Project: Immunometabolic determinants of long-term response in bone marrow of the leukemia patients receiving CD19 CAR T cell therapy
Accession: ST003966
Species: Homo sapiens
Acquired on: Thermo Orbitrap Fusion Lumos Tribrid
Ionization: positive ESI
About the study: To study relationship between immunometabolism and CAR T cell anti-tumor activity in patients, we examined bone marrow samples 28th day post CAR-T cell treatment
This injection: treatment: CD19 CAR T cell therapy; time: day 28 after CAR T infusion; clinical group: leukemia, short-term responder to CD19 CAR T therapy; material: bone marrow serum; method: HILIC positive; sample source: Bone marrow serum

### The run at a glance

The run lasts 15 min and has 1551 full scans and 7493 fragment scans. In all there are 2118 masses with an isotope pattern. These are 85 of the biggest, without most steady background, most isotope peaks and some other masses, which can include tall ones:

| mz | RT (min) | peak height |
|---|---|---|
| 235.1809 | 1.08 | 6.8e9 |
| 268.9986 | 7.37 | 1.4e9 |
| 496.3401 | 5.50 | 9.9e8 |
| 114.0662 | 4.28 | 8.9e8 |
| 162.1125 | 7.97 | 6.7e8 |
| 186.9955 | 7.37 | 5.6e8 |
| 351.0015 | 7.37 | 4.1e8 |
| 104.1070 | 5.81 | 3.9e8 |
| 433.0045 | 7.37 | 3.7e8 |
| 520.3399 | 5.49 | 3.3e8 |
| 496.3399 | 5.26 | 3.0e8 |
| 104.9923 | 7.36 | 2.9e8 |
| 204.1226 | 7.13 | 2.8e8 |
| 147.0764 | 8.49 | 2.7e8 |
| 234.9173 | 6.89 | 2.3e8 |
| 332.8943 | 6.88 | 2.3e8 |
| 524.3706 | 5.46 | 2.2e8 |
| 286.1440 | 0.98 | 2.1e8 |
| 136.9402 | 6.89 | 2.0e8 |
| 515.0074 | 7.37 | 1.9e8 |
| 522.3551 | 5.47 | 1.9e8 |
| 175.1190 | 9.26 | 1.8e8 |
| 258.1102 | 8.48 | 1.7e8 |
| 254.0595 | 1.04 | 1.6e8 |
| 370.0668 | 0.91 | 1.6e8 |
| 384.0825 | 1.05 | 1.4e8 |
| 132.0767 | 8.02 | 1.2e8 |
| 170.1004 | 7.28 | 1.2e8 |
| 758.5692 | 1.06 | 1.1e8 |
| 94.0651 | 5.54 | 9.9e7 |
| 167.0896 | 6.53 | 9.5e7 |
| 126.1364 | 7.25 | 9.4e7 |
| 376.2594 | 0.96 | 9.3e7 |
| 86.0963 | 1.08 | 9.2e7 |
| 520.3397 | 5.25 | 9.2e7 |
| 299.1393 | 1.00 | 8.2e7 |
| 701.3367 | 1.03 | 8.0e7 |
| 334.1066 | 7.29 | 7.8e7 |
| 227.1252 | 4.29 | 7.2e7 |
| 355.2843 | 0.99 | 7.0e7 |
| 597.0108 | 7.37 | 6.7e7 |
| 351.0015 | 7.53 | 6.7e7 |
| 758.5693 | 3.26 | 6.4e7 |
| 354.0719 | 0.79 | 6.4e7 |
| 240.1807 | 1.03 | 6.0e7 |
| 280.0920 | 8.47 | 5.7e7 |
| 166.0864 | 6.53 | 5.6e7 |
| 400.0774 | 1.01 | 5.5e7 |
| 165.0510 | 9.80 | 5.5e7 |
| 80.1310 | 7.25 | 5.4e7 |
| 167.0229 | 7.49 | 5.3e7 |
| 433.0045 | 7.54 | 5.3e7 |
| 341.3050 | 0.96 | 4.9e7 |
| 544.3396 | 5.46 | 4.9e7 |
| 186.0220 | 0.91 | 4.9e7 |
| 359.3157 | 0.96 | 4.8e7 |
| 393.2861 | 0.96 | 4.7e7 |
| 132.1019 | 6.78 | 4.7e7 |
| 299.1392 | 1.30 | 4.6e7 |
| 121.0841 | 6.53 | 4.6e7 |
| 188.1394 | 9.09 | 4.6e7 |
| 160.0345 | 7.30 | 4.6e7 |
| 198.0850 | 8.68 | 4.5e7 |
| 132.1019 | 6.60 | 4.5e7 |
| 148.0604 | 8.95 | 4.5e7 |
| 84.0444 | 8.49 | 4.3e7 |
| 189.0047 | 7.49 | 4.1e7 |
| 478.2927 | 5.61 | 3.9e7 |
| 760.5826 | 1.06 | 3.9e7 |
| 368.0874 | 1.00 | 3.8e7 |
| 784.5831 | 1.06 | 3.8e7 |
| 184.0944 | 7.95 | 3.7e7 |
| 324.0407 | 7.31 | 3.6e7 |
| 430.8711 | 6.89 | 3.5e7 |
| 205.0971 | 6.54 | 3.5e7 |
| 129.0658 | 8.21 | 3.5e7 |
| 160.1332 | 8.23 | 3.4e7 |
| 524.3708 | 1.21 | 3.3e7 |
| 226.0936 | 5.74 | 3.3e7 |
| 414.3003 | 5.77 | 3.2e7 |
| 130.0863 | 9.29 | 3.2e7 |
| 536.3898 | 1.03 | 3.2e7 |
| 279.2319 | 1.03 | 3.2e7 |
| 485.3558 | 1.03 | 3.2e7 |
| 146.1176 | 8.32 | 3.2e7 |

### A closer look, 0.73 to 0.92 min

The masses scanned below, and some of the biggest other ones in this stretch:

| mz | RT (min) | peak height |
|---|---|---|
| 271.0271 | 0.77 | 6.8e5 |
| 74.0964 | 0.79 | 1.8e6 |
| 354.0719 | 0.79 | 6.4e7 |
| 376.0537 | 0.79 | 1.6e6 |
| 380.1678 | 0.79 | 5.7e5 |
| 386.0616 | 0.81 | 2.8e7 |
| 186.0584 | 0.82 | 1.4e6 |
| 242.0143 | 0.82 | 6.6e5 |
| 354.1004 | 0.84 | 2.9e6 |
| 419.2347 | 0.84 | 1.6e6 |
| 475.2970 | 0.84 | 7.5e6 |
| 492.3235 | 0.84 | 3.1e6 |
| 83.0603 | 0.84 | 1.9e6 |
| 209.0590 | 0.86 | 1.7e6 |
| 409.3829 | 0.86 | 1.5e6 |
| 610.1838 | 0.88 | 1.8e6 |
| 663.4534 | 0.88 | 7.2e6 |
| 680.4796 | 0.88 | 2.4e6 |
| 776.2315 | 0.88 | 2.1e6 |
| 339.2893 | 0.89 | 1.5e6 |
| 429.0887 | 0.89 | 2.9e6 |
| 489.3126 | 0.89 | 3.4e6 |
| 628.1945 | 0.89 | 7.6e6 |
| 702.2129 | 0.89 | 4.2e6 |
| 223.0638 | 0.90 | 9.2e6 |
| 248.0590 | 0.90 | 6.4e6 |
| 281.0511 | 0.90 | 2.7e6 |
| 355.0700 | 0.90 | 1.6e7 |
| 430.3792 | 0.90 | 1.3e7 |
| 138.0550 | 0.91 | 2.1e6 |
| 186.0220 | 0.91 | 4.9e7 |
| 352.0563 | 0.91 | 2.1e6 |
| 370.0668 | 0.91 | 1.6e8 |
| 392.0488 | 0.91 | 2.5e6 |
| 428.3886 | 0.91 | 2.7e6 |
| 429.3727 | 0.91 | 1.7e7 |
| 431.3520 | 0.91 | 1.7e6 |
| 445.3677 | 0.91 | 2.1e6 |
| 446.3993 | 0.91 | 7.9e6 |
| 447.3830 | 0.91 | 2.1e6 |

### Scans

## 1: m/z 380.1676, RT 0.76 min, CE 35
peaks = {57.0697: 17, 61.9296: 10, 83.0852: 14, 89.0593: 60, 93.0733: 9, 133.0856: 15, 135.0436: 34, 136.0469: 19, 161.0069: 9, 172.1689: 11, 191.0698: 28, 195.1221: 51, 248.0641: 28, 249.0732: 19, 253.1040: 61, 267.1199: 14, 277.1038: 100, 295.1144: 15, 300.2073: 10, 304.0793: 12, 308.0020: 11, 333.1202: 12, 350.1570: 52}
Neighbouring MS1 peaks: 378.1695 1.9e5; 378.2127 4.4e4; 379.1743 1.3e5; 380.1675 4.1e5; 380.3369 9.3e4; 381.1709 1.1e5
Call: By mass alone: 172.1689 C10H22NO+, 133.0856 C6H13O3+, 89.0593 C4H9O2+, 83.0852 C6H11+, 57.0697 C4H9+. Possible markers: 89.0593 (polyethylene glycol unit). Tentative formulas, best first: C17H27NNaO7+ 0.20. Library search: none.

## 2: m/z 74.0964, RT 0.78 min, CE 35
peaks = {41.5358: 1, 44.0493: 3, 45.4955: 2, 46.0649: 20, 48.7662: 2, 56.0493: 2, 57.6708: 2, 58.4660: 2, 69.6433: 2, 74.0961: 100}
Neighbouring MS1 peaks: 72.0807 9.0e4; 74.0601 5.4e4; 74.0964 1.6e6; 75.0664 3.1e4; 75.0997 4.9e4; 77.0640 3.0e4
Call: Ion formula C4H12N+; adduct and structure open. May be an in-source fragment.
Peak assignments:
- m/z 74.0961 C4H12N+ (precursor)
- m/z 46.0649 C2H8N+ loss of C2H4
- m/z 44.0493 C2H6N+ loss of C2H6

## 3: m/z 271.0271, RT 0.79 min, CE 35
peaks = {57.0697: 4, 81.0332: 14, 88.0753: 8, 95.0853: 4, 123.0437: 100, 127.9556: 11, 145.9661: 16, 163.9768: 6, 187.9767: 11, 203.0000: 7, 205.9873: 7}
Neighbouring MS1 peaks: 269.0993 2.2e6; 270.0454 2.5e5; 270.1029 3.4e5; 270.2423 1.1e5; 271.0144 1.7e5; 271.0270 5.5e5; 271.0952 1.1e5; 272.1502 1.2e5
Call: Tentative formulas, best first: C11H11O6S+ 0.86; C14H8ClN2O2+ 0.12. Top candidate: [M+H]+ of C11H10O6S. Assuming C11H11O6S+: peaks explained: 203.0000 C7H7O5S+, 123.0437 C7H7O2+, 81.0332 C5H5O+. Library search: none.

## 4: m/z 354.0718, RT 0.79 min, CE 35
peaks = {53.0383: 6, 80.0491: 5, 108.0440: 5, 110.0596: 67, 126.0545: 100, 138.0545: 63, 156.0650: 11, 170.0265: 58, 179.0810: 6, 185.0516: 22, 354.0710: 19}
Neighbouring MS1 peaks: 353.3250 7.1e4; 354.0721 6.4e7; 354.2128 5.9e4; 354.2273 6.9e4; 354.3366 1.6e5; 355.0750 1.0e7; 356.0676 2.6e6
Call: [M+H]+ of C15H13F2N3O3S: 4'-O-Demethyl pantoprazole sulfide, COc1c(CSc2nc3ccc(OC(F)F)cc3[nH]2)[nH]ccc1=O, or an isomer much like it. Class: Benzimidazoles.
Candidates for C15H13F2N3O3S [M+H]+, with the chance of each:
- 35% 4'-O-Demethyl pantoprazole sulfide, COc1c(CSc2nc3ccc(OC(F)F)cc3[nH]2)[nH]ccc1=O
- 65% something else
Peak assignments:
- m/z 354.0710 C15H14F2N3O3S+ (precursor)
- m/z 185.0516 C8H7F2N2O+ loss of C7H7NO2S
- m/z 179.0810 C9H11N2O2+ loss of C6H3F2NOS
- m/z 170.0265 C7H8NO2S+ loss of C8H6F2N2O
- m/z 138.0545 C7H8NO2+
- m/z 126.0545 C6H8NO2+
- m/z 110.0596 C6H8NO+
- m/z 108.0440 C6H6NO+
- m/z 80.0491 C5H6N+
- m/z 53.0383 C4H5+

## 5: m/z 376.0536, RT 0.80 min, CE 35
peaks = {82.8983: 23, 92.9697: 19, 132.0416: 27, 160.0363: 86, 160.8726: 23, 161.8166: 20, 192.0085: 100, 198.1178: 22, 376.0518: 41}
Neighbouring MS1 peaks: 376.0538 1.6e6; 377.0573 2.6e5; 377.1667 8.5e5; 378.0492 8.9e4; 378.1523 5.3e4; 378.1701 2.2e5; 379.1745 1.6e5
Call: Elutes with scan 4, and the two masses fit one molecule, C15H13F2N3O3S, as [M+H]+ there and [M+Na]+ here. [M+Na]+ of C15H13F2N3O3S, probably 4'-O-Demethyl pantoprazole sulfide, COc1c(CSc2nc3ccc(OC(F)F)cc3[nH]2)[nH]ccc1=O. This ion alone may not settle the call.
Peak assignments:
- m/z 376.0518 C15H13F2N3NaO3S+ (precursor)
- m/z 160.0363 C7H7NNaO2+
- m/z 132.0416 C6H7NNaO+

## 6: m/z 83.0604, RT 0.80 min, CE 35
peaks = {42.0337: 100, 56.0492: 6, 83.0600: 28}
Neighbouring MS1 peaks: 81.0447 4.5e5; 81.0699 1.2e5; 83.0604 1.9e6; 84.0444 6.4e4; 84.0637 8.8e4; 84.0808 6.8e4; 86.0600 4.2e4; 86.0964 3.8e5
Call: Ion formula C4H7N2+; adduct and structure open.
Peak assignments:
- m/z 83.0600 C4H7N2+ (precursor)
- m/z 56.0492 C3H6N+ loss of HCN
- m/z 42.0337 C2H4N+ loss of C2H3N

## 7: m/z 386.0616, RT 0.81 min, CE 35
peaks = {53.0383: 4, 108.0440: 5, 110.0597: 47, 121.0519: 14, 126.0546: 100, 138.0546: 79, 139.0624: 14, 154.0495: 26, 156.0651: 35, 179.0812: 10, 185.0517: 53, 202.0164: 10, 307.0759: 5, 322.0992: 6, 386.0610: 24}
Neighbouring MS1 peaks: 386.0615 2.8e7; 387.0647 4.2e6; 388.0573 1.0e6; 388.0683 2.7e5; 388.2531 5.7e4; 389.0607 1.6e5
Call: Ion C15H14F2N3O5S+, likely [M+H]+ of C15H13F2N3O5S; structure open.
Candidates for C15H13F2N3O5S [M+H]+, with the chance of each:
- 18% COc1c(CS(=O)(=O)c2nc3ccc(OC(F)F)cc3[nH]2)[nH]ccc1=O (in silico)
- 82% something else
Peak assignments:
- m/z 386.0610 C15H14F2N3O5S+ (precursor)
- m/z 322.0992 C15H14F2N3O3+ loss of O2S
- m/z 185.0517 C8H7F2N2O+
- m/z 139.0624 C7H9NO2+•
- m/z 138.0546 C7H8NO2+
- m/z 126.0546 C6H8NO2+
- m/z 121.0519 C7H7NO+•
- m/z 110.0597 C6H8NO+
- m/z 108.0440 C6H6NO+
- m/z 53.0383 C4H5+

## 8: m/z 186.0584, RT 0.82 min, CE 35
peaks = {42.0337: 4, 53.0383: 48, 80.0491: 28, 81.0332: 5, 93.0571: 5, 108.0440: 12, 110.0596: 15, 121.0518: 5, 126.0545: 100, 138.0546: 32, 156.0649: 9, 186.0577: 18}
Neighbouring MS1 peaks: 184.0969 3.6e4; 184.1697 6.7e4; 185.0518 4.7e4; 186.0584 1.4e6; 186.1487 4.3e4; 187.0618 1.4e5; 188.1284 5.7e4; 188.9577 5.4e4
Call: Losses from the precursor: CH4S to 138.0546. Tentative formulas, best first: C8H12NO2S+ 0.86. Top candidate: [M+H]+ of C8H11NO2S. Assuming C8H12NO2S+: assigned ions: 138.0546 C7H8NO2+, 126.0545 C6H8NO2+, 110.0596 C6H8NO+, 108.0440 C6H6NO+, 81.0332 C5H5O+, 80.0491 C5H6N+, 53.0383 C4H5+, 42.0337 C2H4N+. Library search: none.

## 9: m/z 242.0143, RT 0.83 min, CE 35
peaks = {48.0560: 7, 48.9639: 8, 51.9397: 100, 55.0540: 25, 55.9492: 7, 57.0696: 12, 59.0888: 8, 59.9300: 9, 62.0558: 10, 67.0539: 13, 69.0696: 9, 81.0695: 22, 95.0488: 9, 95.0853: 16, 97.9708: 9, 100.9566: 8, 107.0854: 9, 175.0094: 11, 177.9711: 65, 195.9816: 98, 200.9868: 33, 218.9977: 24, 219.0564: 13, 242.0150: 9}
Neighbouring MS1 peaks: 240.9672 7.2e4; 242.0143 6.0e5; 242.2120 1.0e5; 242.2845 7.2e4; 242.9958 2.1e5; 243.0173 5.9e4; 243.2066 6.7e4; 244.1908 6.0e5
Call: Formula: undetermined. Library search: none.

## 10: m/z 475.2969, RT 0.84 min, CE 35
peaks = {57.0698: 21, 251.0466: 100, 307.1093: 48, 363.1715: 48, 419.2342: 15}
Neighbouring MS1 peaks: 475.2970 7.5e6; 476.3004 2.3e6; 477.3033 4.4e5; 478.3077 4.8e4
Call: Tentatively bis(2,4-ditert-butylphenyl) hydrogen phosphate, CC(C)(C)c1ccc(OP(=O)(O)Oc2ccc(C(C)(C)C)cc2C(C)(C)C)c(C(C)(C)C)c1 (C28H43O4P, [M+H]+). Class: Organic phosphoric acids and derivatives.
Candidates for C28H43O4P [M+H]+, with the chance of each:
- 58% bis(2,4-ditert-butylphenyl) hydrogen phosphate, CC(C)(C)c1ccc(OP(=O)(O)Oc2ccc(C(C)(C)C)cc2C(C)(C)C)c(C(C)(C)C)c1
- 42% something else
Peak assignments:
- m/z 419.2342 C24H36O4P+ loss of C4H8
- m/z 363.1715 C20H28O4P+ loss of C8H16
- m/z 251.0466 C12H12O4P+
- m/z 57.0698 C4H9+

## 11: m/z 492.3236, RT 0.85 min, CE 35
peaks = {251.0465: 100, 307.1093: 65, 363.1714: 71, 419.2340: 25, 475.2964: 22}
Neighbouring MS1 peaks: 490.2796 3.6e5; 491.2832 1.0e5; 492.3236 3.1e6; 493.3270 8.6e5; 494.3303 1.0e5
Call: Elutes with scan 10, and together they fit one molecule, C28H43O4P, as [M+H]+ there and [M+NH4]+ here. Tentatively bis(2,4-ditert-butylphenyl) hydrogen phosphate, CC(C)(C)c1ccc(OP(=O)(O)Oc2ccc(C(C)(C)C)cc2C(C)(C)C)c(C(C)(C)C)c1 (C28H43O4P, [M+NH4]+). Class: Organic phosphoric acids and derivatives.
Candidates for C28H43O4P [M+NH4]+, with the chance of each:
- 63% bis(2,4-ditert-butylphenyl) hydrogen phosphate, CC(C)(C)c1ccc(OP(=O)(O)Oc2ccc(C(C)(C)C)cc2C(C)(C)C)c(C(C)(C)C)c1
- 4% bis(2,6-ditert-butylphenyl) hydrogen phosphate, CC(C)(C)c1cccc(C(C)(C)C)c1OP(=O)(O)Oc1c(C(C)(C)C)cccc1C(C)(C)C
- 3% bis(3,5-ditert-butylphenyl) hydrogen phosphate, CC(C)(C)c1cc(OP(=O)(O)Oc2cc(C(C)(C)C)cc(C(C)(C)C)c2)cc(C(C)(C)C)c1
- 30% something else
Peak assignments:
- m/z 475.2964 C28H44O4P+ loss of NH3
- m/z 419.2340 C24H36O4P+ loss of C4H11N
- m/z 363.1714 C20H28O4P+ loss of C8H19N
- m/z 251.0465 C12H12O4P+

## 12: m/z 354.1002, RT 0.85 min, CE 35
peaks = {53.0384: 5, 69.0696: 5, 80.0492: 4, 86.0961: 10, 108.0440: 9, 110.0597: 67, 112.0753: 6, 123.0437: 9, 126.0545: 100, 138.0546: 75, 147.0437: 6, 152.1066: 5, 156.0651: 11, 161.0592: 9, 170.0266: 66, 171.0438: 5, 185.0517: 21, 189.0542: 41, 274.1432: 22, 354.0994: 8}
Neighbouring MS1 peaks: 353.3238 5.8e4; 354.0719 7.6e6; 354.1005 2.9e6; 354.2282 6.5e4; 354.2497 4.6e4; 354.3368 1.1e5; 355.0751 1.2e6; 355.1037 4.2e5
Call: Ion C16H20NO6S+, likely [M+H]+ of C16H19NO6S; structure open. A better scan would help confirm this. The spectrum may be mixed.
Candidates for C16H19NO6S [M+H]+, with the chance of each:
- 8% O=C(C=CC=Cc1ccc(O)c(OS(=O)(=O)O)c1)N1CCCCC1 (in silico)
- 6% O=C(C=CC=Cc1ccc(OS(=O)(=O)O)c(O)c1)N1CCCCC1 (in silico)
- 86% something else
Peak assignments:
- m/z 354.0994 C16H20NO6S+ (precursor)
- m/z 274.1432 C16H20NO3+ loss of SO3
- m/z 189.0542 C11H9O3+ loss of C5H11NO3S
- m/z 171.0438 C11H7O2+ loss of C5H13NO4S
- m/z 170.0266 C7H8NO2S+ loss of C9H12O4
- m/z 161.0592 C10H9O2+ loss of C6H11NO4S
- m/z 156.0651 C7H10NO3+ loss of C9H10O3S
- m/z 152.1066 C9H14NO+
- m/z 147.0437 C9H7O2+
- m/z 138.0546 C7H8NO2+
- m/z 126.0545 C6H8NO2+
- m/z 123.0437 C7H7O2+
- m/z 112.0753 C6H10NO+
- m/z 110.0597 C6H8NO+
- m/z 108.0440 C6H6NO+
- m/z 86.0961 C5H12N+
- m/z 80.0492 C5H6N+
- m/z 69.0696 C5H9+
- m/z 53.0384 C4H5+

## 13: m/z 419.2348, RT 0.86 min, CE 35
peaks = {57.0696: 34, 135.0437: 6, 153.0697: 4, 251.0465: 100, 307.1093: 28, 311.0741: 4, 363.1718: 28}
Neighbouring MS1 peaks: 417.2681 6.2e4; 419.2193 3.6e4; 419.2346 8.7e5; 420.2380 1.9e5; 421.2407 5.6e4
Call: Elutes with scan 10, whose fragments include this mass, so it may be a piece formed before the scan. Without that clue: Ion formula C24H36O4P+; adduct and structure open. May be an in-source fragment.
Peak assignments:
- m/z 363.1718 C20H28O4P+ loss of C4H8
- m/z 251.0465 C12H12O4P+ loss of C12H24
- m/z 153.0697 C12H9+
- m/z 57.0696 C4H9+

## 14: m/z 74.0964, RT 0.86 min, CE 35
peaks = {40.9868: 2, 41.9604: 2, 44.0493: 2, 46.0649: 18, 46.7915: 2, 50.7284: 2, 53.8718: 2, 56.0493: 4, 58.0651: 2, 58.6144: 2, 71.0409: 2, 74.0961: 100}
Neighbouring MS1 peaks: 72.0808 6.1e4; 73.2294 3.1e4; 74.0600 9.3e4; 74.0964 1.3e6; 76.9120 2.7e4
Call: Ion formula C4H12N+; adduct and structure open.
Peak assignments:
- m/z 74.0961 C4H12N+ (precursor)
- m/z 58.0651 C3H8N+ loss of CH4
- m/z 46.0649 C2H8N+ loss of C2H4
- m/z 44.0493 C2H6N+ loss of C2H6

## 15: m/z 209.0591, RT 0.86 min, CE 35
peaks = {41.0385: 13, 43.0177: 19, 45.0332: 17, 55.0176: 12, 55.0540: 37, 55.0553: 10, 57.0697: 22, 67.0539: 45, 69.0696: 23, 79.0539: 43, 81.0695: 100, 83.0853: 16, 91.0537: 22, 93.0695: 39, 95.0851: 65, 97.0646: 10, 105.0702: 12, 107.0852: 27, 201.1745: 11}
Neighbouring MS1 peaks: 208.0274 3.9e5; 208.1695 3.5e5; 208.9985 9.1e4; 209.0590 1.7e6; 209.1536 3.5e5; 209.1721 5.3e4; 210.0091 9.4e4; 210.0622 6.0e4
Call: By mass alone: 97.0646 C6H9O+, 83.0853 C6H11+, 81.0695 C6H9+, 69.0696 C5H9+, 67.0539 C5H7+, 57.0697 C4H9+, 55.0540 C4H7+, 55.0176 C3H3O+, 45.0332 C2H5O+, 43.0177 C2H3O+, 41.0385 C3H5+. Formula: undetermined. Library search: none.

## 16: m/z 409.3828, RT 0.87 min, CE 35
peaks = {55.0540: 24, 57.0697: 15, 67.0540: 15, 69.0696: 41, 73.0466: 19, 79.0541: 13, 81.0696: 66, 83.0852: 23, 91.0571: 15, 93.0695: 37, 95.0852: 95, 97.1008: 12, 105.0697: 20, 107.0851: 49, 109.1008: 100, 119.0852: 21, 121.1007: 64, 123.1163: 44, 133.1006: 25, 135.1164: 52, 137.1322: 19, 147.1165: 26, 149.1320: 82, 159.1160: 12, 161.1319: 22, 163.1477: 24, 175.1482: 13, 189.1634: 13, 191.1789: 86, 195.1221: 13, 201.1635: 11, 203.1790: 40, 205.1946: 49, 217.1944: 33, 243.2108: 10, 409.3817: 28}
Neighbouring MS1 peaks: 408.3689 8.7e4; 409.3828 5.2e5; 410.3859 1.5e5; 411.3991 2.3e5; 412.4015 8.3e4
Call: Ion formula C30H49+; adduct and structure open.
Peak assignments:
- m/z 409.3817 C30H49+ (precursor)
- m/z 243.2108 C18H27+ loss of C12H22
- m/z 217.1944 C16H25+ loss of C14H24
- m/z 205.1946 C15H25+
- m/z 203.1790 C15H23+
- m/z 201.1635 C15H21+
- m/z 191.1789 C14H23+
- m/z 189.1634 C14H21+
- m/z 175.1482 C13H19+
- m/z 163.1477 C12H19+
- m/z 161.1319 C12H17+
- m/z 159.1160 C12H15+
- m/z 149.1320 C11H17+
- m/z 147.1165 C11H15+
- m/z 137.1322 C10H17+
- m/z 135.1164 C10H15+
- m/z 133.1006 C10H13+
- m/z 123.1163 C9H15+
- m/z 121.1007 C9H13+
- m/z 119.0852 C9H11+
- m/z 109.1008 C8H13+
- m/z 107.0851 C8H11+
- m/z 105.0697 C8H9+
- m/z 97.1008 C7H13+
- m/z 95.0852 C7H11+
- m/z 93.0695 C7H9+
- m/z 83.0852 C6H11+
- m/z 81.0696 C6H9+
- m/z 79.0541 C6H7+
- m/z 69.0696 C5H9+
- m/z 67.0540 C5H7+
- m/z 57.0697 C4H9+
- m/z 55.0540 C4H7+

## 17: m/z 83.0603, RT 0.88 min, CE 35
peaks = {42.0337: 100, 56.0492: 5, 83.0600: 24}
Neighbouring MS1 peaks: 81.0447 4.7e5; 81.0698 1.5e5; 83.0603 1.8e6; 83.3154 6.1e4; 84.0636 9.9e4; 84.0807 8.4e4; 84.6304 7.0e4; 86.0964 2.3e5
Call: Ion formula C4H7N2+; adduct and structure open.
Peak assignments:
- m/z 83.0600 C4H7N2+ (precursor)
- m/z 56.0492 C3H6N+ loss of HCN
- m/z 42.0337 C2H4N+ loss of C2H3N

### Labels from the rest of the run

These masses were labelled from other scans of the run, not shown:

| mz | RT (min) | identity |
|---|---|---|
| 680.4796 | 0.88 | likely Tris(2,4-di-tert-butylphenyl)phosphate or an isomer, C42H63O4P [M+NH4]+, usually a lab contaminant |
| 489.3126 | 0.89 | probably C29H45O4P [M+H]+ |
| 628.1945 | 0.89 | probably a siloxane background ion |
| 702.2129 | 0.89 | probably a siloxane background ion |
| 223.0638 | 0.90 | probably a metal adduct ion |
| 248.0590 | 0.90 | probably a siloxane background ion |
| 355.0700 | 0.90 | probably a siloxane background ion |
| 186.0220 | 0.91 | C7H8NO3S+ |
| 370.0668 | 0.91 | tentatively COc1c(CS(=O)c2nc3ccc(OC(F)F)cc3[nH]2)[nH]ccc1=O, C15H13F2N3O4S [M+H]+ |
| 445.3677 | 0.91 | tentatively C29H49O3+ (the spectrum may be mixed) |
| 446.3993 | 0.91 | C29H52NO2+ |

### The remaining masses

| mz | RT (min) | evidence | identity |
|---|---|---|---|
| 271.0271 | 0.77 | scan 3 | not assigned |
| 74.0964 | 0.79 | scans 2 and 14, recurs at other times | C4H12N+ (perhaps background, or a peak's tail) |
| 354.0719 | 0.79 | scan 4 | 4'-O-Demethyl pantoprazole sulfide or an isomer, C15H13F2N3O3S [M+H]+ |
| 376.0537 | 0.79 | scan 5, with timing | probably [M+Na]+ of the molecule that gives 354.0719 (4'-O-Demethyl pantoprazole sulfide or an isomer) |
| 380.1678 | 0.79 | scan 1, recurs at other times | not assigned (perhaps background, or a peak's tail) |
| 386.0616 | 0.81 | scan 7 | probably C15H13F2N3O5S [M+H]+ |
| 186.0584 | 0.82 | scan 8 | not assigned |
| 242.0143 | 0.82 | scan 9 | not assigned |
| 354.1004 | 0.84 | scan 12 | probably C16H19NO6S [M+H]+ (the spectrum may be mixed) |
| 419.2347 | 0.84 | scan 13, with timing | C24H36O4P+, probably an in-source fragment of the molecule that gives 475.2970 (C28H43O4P), usually a lab contaminant |
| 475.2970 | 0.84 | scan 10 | tentatively bis(2,4-ditert-butylphenyl) hydrogen phosphate, C28H43O4P [M+H]+, usually a lab contaminant |
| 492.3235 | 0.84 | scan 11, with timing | probably [M+NH4]+ of the molecule that gives 475.2970 (C28H43O4P), usually a lab contaminant |
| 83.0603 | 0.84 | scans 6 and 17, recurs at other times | C4H7N2+ (perhaps background, or a peak's tail) |
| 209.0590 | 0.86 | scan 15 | not assigned |
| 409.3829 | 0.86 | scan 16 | C30H49+ |
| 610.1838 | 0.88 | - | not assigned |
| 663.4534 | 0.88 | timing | probably [M+H]+ of the molecule that gives 680.4796 (likely Tris(2,4-di-tert-butylphenyl)phosphate or an isomer), usually a lab contaminant |
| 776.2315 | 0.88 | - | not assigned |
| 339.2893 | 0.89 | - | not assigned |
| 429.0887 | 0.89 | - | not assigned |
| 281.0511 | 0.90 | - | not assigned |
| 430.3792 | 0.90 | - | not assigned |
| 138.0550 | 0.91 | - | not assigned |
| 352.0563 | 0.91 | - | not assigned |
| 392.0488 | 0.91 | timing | probably [M+Na]+ of the molecule that gives 370.0668 (C15H13F2N3O4S) |
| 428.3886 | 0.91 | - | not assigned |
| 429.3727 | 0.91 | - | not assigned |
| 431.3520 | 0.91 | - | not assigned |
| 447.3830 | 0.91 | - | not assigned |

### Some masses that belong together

- At 0.79 min, 2 masses probably come from one molecule, 4'-O-Demethyl pantoprazole sulfide or an isomer (C15H13F2N3O3S): 354.0719 [M+H]+ and 376.0537 [M+Na]+.
- At 0.84 min, 3 masses probably come from one molecule, tentatively bis(2,4-ditert-butylphenyl) hydrogen phosphate (C28H43O4P), usually a lab contaminant: 475.2970 [M+H]+, 492.3235 [M+NH4]+ and 419.2347 fragment.
- At 0.88 min, 2 masses probably come from one molecule, likely Tris(2,4-di-tert-butylphenyl)phosphate or an isomer (C42H63O4P), usually a lab contaminant: 680.4796 [M+NH4]+ and 663.4534 [M+H]+.
- At 0.91 min, 2 masses probably come from one molecule, tentatively COc1c(CS(=O)c2nc3ccc(OC(F)F)cc3[nH]2)[nH]ccc1=O (C15H13F2N3O4S): 370.0668 [M+H]+ and 392.0488 [M+Na]+.